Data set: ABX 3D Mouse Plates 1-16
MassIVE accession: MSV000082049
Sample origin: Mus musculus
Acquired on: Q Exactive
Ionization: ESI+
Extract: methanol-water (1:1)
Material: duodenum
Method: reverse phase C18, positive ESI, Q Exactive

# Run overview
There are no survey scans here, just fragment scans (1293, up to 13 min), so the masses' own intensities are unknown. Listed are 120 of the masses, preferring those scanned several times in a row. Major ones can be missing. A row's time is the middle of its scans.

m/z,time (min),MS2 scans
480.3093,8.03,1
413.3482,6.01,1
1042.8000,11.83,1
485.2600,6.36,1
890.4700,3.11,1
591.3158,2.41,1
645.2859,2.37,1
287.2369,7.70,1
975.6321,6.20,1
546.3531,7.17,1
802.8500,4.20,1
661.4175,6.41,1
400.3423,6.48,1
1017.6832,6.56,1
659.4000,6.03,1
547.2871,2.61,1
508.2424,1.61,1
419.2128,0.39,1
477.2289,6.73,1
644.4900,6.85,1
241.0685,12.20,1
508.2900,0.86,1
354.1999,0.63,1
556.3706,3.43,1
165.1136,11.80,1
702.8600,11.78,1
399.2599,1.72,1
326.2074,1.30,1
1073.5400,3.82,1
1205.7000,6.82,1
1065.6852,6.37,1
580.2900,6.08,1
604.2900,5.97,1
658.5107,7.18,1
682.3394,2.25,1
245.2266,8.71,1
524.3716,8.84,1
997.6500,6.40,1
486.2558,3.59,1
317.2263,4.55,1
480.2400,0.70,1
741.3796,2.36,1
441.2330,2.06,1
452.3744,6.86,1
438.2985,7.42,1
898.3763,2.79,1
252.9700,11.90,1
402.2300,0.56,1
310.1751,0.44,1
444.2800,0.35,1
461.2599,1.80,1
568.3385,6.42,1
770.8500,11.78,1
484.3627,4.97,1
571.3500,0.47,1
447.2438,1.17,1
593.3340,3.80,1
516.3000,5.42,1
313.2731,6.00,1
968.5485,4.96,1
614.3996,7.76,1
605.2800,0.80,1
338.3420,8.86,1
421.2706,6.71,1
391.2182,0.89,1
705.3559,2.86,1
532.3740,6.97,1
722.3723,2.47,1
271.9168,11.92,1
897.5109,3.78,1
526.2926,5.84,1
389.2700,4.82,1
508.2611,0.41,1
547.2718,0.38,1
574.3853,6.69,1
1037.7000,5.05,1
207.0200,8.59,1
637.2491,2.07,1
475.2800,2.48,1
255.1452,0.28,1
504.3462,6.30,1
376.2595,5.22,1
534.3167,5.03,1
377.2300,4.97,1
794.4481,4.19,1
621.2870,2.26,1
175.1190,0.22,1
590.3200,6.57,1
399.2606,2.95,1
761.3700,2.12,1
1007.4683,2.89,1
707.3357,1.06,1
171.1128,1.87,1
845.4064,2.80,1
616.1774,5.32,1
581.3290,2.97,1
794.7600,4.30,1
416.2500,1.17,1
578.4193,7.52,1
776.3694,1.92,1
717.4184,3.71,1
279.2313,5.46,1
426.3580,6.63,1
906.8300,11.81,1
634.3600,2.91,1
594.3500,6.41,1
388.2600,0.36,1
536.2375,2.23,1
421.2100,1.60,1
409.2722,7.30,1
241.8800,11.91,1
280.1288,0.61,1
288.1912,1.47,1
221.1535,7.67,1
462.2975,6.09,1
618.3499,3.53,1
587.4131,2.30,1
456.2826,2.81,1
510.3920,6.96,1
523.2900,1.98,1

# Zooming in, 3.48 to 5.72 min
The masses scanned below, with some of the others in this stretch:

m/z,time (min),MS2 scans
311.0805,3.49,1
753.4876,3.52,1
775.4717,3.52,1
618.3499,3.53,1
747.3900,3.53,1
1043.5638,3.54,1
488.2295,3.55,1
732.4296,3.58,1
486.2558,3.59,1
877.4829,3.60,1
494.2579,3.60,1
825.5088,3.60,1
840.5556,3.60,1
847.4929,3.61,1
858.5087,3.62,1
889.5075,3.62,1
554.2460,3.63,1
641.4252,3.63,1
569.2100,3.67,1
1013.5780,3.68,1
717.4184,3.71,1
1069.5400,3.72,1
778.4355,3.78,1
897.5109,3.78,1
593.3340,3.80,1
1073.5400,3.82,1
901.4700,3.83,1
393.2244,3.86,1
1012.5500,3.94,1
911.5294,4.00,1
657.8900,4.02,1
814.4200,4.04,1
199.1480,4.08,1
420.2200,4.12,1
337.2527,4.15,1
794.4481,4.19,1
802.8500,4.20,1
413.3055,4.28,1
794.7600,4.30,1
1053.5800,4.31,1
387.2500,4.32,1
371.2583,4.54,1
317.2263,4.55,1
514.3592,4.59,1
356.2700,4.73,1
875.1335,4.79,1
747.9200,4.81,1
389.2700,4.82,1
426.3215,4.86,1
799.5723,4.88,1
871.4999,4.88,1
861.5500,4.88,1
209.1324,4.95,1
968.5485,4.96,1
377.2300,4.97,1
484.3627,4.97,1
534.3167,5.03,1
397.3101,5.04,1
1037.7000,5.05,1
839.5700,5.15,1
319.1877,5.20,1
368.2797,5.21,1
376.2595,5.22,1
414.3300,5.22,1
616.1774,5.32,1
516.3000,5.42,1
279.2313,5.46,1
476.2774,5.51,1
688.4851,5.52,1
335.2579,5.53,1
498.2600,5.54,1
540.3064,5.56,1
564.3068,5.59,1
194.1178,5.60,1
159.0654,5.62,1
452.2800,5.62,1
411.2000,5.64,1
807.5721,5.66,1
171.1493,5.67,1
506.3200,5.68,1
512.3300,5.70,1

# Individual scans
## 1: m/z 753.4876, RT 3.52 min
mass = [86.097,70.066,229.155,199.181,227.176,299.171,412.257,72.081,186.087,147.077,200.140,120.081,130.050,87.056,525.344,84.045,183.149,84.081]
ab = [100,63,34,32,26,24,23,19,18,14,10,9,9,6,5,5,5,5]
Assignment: Ion C36H65N8O9+, likely [M+H]+ of C36H64N8O9; structure open. Estimated probability 0.87.

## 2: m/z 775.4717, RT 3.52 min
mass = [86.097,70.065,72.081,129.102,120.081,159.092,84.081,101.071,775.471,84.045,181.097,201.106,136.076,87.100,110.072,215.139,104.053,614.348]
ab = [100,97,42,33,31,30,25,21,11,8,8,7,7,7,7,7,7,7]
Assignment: Comes out with scan 1, and together they fit one molecule, C36H64N8O9, as [M+H]+ there and [M+Na]+ here. The ion is then C36H64N8NaO9+.

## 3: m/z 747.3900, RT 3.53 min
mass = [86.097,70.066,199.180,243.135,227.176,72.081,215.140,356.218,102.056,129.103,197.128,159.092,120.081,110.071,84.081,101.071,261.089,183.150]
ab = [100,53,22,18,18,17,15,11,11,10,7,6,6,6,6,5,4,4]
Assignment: Low-mass fragments fit 159.092 C10H11N2+, 102.056 C4H8NO2+, 86.097 C5H12N+, 72.081 C4H10N+, 70.066 C4H8N+. Often a marker: 86.097 (leucine or isoleucine immonium), 70.066 (proline immonium); isomers are possible.

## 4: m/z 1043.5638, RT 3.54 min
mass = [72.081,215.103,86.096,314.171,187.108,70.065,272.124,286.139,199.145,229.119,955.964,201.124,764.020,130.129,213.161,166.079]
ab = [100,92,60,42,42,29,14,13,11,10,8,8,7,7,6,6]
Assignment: Low-mass fragments fit 86.096 C5H12N+, 72.081 C4H10N+, 70.065 C4H8N+. Often a marker: 86.096 (leucine or isoleucine immonium), 70.065 (proline immonium); isomers are possible.

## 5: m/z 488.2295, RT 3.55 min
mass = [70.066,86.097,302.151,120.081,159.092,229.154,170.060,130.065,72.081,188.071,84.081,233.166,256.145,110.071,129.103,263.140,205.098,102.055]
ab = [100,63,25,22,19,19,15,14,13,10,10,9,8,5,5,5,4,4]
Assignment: Likely NC(Cc1c[nH]c2ccccc12)C(=O)N1CCCC1C(=O)NC(Cc1c[nH]c2ccccc12)C(=O)O or a close isomer (C27H29N5O4, [M+H]+). Estimated probability 0.71.

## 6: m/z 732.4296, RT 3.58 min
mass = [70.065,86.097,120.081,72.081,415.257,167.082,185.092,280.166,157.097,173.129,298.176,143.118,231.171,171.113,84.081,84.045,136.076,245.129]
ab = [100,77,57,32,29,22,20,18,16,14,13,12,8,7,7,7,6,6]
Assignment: Ion C36H58N7O9+, likely [M+H]+ of C36H57N7O9; structure open. A better scan would help confirm this. Estimated probability 0.88.

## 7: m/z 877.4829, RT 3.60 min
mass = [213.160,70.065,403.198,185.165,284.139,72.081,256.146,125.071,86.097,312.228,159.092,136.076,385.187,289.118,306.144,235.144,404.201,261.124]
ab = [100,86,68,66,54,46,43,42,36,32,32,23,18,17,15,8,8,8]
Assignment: Likely Spinorphin, CC(C)CC(N)C(=O)NC(C(=O)NC(C(=O)NC(Cc1ccc(O)cc1)C(=O)N1CCCC1C(=O)NC(Cc1c[nH]c2ccccc12)C(=O)NC(C(=O)O)C(C)O)C(C)C)C(C)C or a close isomer (C45H64N8O10, [M+H]+). Estimated probability 0.72. Likely class: Polypeptides.

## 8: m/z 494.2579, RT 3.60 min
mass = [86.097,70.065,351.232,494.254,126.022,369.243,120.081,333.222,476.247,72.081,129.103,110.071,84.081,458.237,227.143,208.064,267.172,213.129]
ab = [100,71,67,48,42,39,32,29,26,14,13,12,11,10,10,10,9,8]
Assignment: Losses from the precursor: H2O to 476.247, 2 H2O to 458.237. Ion formula probably C26H40NO6S+. Estimated probability 0.75. Likely class: Steroids and steroid derivatives.

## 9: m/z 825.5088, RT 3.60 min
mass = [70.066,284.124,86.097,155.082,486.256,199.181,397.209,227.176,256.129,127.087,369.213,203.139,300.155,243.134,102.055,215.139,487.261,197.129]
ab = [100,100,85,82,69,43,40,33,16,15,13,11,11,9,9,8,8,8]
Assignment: Ion formula probably C39H69N8O11+. Estimated probability 0.77.

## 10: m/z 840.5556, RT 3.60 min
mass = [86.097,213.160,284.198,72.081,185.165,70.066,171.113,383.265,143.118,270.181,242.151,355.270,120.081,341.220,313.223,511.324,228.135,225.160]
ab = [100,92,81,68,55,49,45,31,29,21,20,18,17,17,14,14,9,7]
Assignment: Ion C40H74N9O10+, likely [M+H]+ of C40H73N9O10; structure open. Estimated probability 0.79.

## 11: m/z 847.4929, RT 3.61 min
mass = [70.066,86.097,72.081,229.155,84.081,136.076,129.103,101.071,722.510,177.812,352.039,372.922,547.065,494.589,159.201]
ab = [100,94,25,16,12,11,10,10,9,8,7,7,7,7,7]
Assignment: Ion formula probably C39H68N8NaO11+. Another ion of the same compound would help confirm this. Estimated probability 0.59.

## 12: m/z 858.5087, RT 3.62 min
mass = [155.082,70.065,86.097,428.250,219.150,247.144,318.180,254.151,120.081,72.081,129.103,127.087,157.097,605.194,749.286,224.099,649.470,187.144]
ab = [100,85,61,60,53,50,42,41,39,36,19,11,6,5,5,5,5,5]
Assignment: Low-mass fragments fit 155.082 C7H11N2O2+, 120.081 C8H10N+, 86.097 C5H12N+, 72.081 C4H10N+, 70.065 C4H8N+. Often a marker: 120.081 (phenylalanine immonium), 86.097 (leucine or isoleucine immonium), 70.065 (proline immonium); isomers are possible.

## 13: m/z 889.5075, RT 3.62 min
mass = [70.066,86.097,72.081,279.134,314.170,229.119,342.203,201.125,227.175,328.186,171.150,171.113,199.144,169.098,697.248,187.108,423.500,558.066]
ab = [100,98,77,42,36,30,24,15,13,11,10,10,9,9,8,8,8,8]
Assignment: Ion C43H69N8O12+, likely [M+H]+ of C43H68N8O12; structure open. Estimated probability 0.76.

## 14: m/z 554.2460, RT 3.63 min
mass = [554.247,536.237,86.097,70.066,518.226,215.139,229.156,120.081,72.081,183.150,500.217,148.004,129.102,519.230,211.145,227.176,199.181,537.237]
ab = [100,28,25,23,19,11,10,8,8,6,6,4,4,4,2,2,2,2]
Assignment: Losses from the precursor: H2O to 536.237, 2 H2O to 518.226. Low-mass fragments fit 120.081 C8H10N+, 86.097 C5H12N+, 72.081 C4H10N+, 70.066 C4H8N+. Often a marker: 120.081 (phenylalanine immonium), 86.097 (leucine or isoleucine immonium), 70.066 (proline immonium); isomers are possible.

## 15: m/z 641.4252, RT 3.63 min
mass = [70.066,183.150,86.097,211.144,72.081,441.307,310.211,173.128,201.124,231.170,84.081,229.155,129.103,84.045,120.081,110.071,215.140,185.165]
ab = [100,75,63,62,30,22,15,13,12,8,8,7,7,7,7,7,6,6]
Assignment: Ion C31H57N6O8+, likely [M+H]+ of C31H56N6O8; structure open. Estimated probability 0.97.

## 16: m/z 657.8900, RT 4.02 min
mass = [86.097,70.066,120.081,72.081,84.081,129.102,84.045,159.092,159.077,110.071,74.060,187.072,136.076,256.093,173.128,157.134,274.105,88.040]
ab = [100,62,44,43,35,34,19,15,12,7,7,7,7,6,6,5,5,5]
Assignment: Low-mass fragments fit 120.081 C8H10N+, 86.097 C5H12N+, 84.081 C5H10N+, 72.081 C4H10N+, 70.066 C4H8N+. Often a marker: 120.081 (phenylalanine immonium), 86.097 (leucine or isoleucine immonium), 84.081 (lysine or pipecolate immonium); isomers are possible.

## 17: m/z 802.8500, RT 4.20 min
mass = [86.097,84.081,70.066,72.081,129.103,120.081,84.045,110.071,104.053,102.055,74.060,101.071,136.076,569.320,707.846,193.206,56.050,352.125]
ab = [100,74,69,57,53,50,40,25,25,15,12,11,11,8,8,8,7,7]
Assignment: Low-mass fragments fit 120.081 C8H10N+, 86.097 C5H12N+, 84.081 C5H10N+, 72.081 C4H10N+, 70.066 C4H8N+. Often a marker: 120.081 (phenylalanine immonium), 86.097 (leucine or isoleucine immonium), 84.081 (lysine or pipecolate immonium); isomers are possible.

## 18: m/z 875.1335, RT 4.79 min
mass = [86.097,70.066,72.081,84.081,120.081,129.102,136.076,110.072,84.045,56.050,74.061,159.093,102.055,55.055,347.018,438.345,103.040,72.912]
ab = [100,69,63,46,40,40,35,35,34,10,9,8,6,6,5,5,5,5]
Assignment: Low-mass fragments fit 120.081 C8H10N+, 86.097 C5H12N+, 84.081 C5H10N+, 72.081 C4H10N+, 70.066 C4H8N+. Often a marker: 120.081 (phenylalanine immonium), 86.097 (leucine or isoleucine immonium), 84.081 (lysine or pipecolate immonium); isomers are possible.

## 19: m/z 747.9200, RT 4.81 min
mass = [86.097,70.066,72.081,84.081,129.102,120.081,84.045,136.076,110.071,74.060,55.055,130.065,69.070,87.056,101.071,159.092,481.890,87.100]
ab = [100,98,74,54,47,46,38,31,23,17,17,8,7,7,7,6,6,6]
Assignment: Low-mass fragments fit 120.081 C8H10N+, 86.097 C5H12N+, 84.081 C5H10N+, 72.081 C4H10N+, 70.066 C4H8N+. Often a marker: 120.081 (phenylalanine immonium), 86.097 (leucine or isoleucine immonium), 84.081 (lysine or pipecolate immonium); isomers are possible.

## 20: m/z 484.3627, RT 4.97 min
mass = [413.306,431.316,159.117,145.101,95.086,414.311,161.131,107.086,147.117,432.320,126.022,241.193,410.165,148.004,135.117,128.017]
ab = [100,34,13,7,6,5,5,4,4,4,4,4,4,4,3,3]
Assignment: Ion C27H50NO6+, likely [M+NH4]+ of C27H46O6; structure open. Estimated probability 0.92. Likely class: Steroids and steroid derivatives.
Structure candidates for C27H46O6 [M+NH4]+, most likely first: CC(CCC(O)C(C)C(=O)O)C1CCC2C3C(O)CC4CC(O)CCC4(C)C3CC(O)C12C: 24%; CC(CCCC(CO)C(=O)O)C1CCC2C3C(O)CC4CC(O)CCC4(C)C3CC(O)C12C: 13%; CC(CC(O)CC(C)C1CCC2C3C(O)CC4CC(O)CCC4(C)C3CC(O)C12C)C(=O)O: 4%; CC(CCCC(C)C1CCC2C3C(O)CC4CC(O)C(O)CC4(C)C3CC(O)C12C)C(=O)O: 3%; something else: 56%

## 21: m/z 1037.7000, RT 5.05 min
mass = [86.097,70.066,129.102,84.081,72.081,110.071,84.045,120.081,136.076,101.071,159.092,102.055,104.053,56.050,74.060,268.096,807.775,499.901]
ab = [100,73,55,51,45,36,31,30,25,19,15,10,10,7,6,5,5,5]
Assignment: Low-mass fragments fit 110.071 C5H8N3+, 86.097 C5H12N+, 84.081 C5H10N+, 72.081 C4H10N+, 70.066 C4H8N+. Often a marker: 110.071 (histidine immonium), 86.097 (leucine or isoleucine immonium), 84.081 (lysine or pipecolate immonium); isomers are possible.

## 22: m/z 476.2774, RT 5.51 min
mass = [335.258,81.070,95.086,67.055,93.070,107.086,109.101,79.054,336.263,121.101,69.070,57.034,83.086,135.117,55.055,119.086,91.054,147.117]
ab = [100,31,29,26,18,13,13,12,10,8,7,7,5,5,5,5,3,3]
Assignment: Fragments are those of a lysophosphatidylethanolamine. Mass fits LPE 18:3, C23H42NO7P, as [M+H]+.

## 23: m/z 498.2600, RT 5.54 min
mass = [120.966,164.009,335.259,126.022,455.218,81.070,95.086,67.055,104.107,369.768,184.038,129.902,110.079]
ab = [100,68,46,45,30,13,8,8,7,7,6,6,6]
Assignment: Comes out with scan 22, and together they fit one molecule, C23H42NO7P, as [M+H]+ there and [M+Na]+ here. The ion is then C23H42NNaO7P+.

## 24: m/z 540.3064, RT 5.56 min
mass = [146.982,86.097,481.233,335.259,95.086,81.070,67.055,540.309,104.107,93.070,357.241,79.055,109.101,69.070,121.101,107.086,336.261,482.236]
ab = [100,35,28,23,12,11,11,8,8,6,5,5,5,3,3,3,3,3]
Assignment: Losses from the precursor: C3H9N to 481.233. Tentatively the lipid LPC 18:3 (C26H48NO7P, [M+Na]+). Estimated probability 0.64.

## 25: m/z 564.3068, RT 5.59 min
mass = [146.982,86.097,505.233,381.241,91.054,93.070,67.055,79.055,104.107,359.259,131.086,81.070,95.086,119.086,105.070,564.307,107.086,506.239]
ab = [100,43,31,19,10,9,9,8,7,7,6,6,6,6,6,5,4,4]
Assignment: Losses from the precursor: C3H9N to 505.233. Probably LPC 20:5, C28H48NO7P, as [M+Na]+. Estimated probability 0.81.

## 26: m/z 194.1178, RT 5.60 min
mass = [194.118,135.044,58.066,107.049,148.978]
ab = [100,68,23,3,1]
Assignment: Losses from the precursor: C3H9N to 135.044. Tentatively (4-carboxyphenyl)methyl-trimethylazanium, C[N+](C)(C)Cc1ccc(C(=O)O)cc1 (C11H16NO2, [M]+). Estimated probability 0.58.
Structure candidates for C11H16NO2 [M]+, most likely first: (4-carboxyphenyl)methyl-trimethylazanium, C[N+](C)(C)Cc1ccc(C(=O)O)cc1: 58%; (3-carboxyphenyl)methyl-trimethylazanium, C[N+](C)(C)Cc1cccc(C(=O)O)c1: 6%; something else: 36%

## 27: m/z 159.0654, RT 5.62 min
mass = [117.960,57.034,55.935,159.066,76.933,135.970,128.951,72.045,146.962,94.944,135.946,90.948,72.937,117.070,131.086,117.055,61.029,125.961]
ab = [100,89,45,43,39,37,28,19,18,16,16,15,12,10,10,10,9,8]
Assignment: Ion C7H11O4+, likely [M+H]+ of C7H10O4; structure open.

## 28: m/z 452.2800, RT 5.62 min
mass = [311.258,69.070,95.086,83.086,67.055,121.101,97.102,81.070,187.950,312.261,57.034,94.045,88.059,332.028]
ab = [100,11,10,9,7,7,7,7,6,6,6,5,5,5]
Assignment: Low-mass fragments fit 121.101 C9H13+, 95.086 C7H11+, 83.086 C6H11+, 69.070 C5H9+, 67.055 C5H7+. Tentative formulas, best first: C28H38NO4+ 0.89. Top candidate: [M+H]+ of C28H37NO4.

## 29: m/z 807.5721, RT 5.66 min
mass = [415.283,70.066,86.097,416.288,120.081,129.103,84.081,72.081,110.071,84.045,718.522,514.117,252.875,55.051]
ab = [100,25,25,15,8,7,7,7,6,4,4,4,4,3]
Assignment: Low-mass fragments fit 120.081 C8H10N+, 86.097 C5H12N+, 84.081 C5H10N+, 72.081 C4H10N+, 70.066 C4H8N+. Often a marker: 86.097 (leucine or isoleucine immonium), 70.066 (proline immonium); isomers are possible.

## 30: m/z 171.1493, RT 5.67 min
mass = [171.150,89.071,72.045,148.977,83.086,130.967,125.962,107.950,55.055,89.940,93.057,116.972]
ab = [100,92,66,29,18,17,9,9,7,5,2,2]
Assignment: Tentatively 3-Cyclohexyl-1,1-dimethylurea, CN(C)C(=O)NC1CCCCC1 (C9H18N2O, [M+H]+). Estimated probability 0.57.
Structure candidates for C9H18N2O [M+H]+, most likely first: 3-Cyclohexyl-1,1-dimethylurea, CN(C)C(=O)NC1CCCCC1: 57%; something else: 43%

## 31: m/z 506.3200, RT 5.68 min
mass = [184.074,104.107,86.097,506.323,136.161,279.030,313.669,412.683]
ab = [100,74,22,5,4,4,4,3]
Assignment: Low-mass fragments fit 104.107 C5H14NO+, 86.097 C5H12N+. Often a marker: 104.107 (choline); isomers are possible. Tentative formulas, best first: C25H45N3NaO6+ 0.21.

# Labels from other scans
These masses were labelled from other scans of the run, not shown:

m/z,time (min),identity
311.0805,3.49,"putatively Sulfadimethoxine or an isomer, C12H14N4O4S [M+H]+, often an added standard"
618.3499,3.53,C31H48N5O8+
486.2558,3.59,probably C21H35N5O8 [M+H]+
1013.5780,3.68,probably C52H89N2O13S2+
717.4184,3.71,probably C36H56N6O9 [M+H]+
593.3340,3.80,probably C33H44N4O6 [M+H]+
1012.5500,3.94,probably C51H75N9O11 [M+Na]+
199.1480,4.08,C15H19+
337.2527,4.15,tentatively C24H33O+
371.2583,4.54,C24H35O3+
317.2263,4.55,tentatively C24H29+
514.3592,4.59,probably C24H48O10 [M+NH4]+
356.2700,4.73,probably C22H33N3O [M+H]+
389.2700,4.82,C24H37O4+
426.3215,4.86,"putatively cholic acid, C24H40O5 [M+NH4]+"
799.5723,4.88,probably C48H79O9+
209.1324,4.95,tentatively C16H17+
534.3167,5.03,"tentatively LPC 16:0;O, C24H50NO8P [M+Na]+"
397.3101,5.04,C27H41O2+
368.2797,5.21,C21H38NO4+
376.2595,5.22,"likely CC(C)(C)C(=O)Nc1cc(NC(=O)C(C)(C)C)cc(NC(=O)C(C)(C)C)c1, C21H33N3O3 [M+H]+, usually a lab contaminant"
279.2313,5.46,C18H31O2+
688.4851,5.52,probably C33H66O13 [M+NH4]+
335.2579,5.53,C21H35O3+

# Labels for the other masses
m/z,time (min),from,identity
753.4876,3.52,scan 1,probably C36H64N8O9 [M+H]+
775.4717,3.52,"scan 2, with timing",probably [M+Na]+ of the molecule that gives 753.4876 (C36H64N8O9)
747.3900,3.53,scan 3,unassigned
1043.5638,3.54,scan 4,unassigned
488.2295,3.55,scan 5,"likely NC(Cc1c[nH]c2ccccc12)C(=O)N1CCCC1C(=O)NC(Cc1c[nH]c2ccccc12)C(=O)O or an isomer, C27H29N5O4 [M+H]+"
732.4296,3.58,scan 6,probably C36H57N7O9 [M+H]+
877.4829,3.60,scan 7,"likely Spinorphin or an isomer, C45H64N8O10 [M+H]+"
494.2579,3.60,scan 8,tentatively C26H40NO6S+
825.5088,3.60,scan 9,tentatively C39H69N8O11+
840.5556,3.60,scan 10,probably C40H73N9O10 [M+H]+
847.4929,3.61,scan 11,tentatively C39H68N8NaO11+
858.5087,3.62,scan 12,unassigned
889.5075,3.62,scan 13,probably C43H68N8O12 [M+H]+
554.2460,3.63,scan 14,unassigned
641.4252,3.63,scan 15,probably C31H56N6O8 [M+H]+
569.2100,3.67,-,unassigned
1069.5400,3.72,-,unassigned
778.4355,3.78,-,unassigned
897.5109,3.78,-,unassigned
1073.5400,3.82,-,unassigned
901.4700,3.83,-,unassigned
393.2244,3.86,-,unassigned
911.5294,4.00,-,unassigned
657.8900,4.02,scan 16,unassigned
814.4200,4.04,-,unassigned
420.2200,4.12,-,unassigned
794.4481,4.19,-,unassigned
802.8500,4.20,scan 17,unassigned
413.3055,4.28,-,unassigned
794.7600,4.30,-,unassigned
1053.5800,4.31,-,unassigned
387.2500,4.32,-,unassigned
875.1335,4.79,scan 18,unassigned
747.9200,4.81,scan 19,unassigned
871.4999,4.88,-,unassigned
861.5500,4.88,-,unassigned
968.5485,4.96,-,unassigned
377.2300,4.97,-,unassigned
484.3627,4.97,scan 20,probably C27H46O6 [M+NH4]+
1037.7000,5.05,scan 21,unassigned
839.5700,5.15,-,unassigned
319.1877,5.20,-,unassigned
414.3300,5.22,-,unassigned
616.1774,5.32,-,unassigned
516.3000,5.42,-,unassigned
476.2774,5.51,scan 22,"LPE 18:3, C23H42NO7P [M+H]+"
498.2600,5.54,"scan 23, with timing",probably [M+Na]+ of the molecule that gives 476.2774 (LPE 18:3)
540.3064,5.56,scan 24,"tentatively LPC 18:3, C26H48NO7P [M+Na]+"
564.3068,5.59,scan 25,"likely LPC 20:5, C28H48NO7P [M+Na]+"
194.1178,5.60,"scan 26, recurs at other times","tentatively (4-carboxyphenyl)methyl-trimethylazanium, C11H16NO2 [M]+, usually a lab contaminant (perhaps background, or a peak's tail)"
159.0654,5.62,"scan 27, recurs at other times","probably C7H10O4 [M+H]+ (perhaps background, or a peak's tail)"
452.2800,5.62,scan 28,unassigned
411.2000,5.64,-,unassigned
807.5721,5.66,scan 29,unassigned
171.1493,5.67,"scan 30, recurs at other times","tentatively 3-Cyclohexyl-1,1-dimethylurea, C9H18N2O [M+H]+ (perhaps background, or a peak's tail)"
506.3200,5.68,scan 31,unassigned
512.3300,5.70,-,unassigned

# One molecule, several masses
- At 3.52 min, 2 masses probably come from one molecule, C36H64N8O9: 753.4876 [M+H]+ and 775.4717 [M+Na]+.
- At 5.51 min, 2 masses probably come from one molecule, LPE 18:3 (C23H42NO7P): 476.2774 [M+H]+ and 498.2600 [M+Na]+.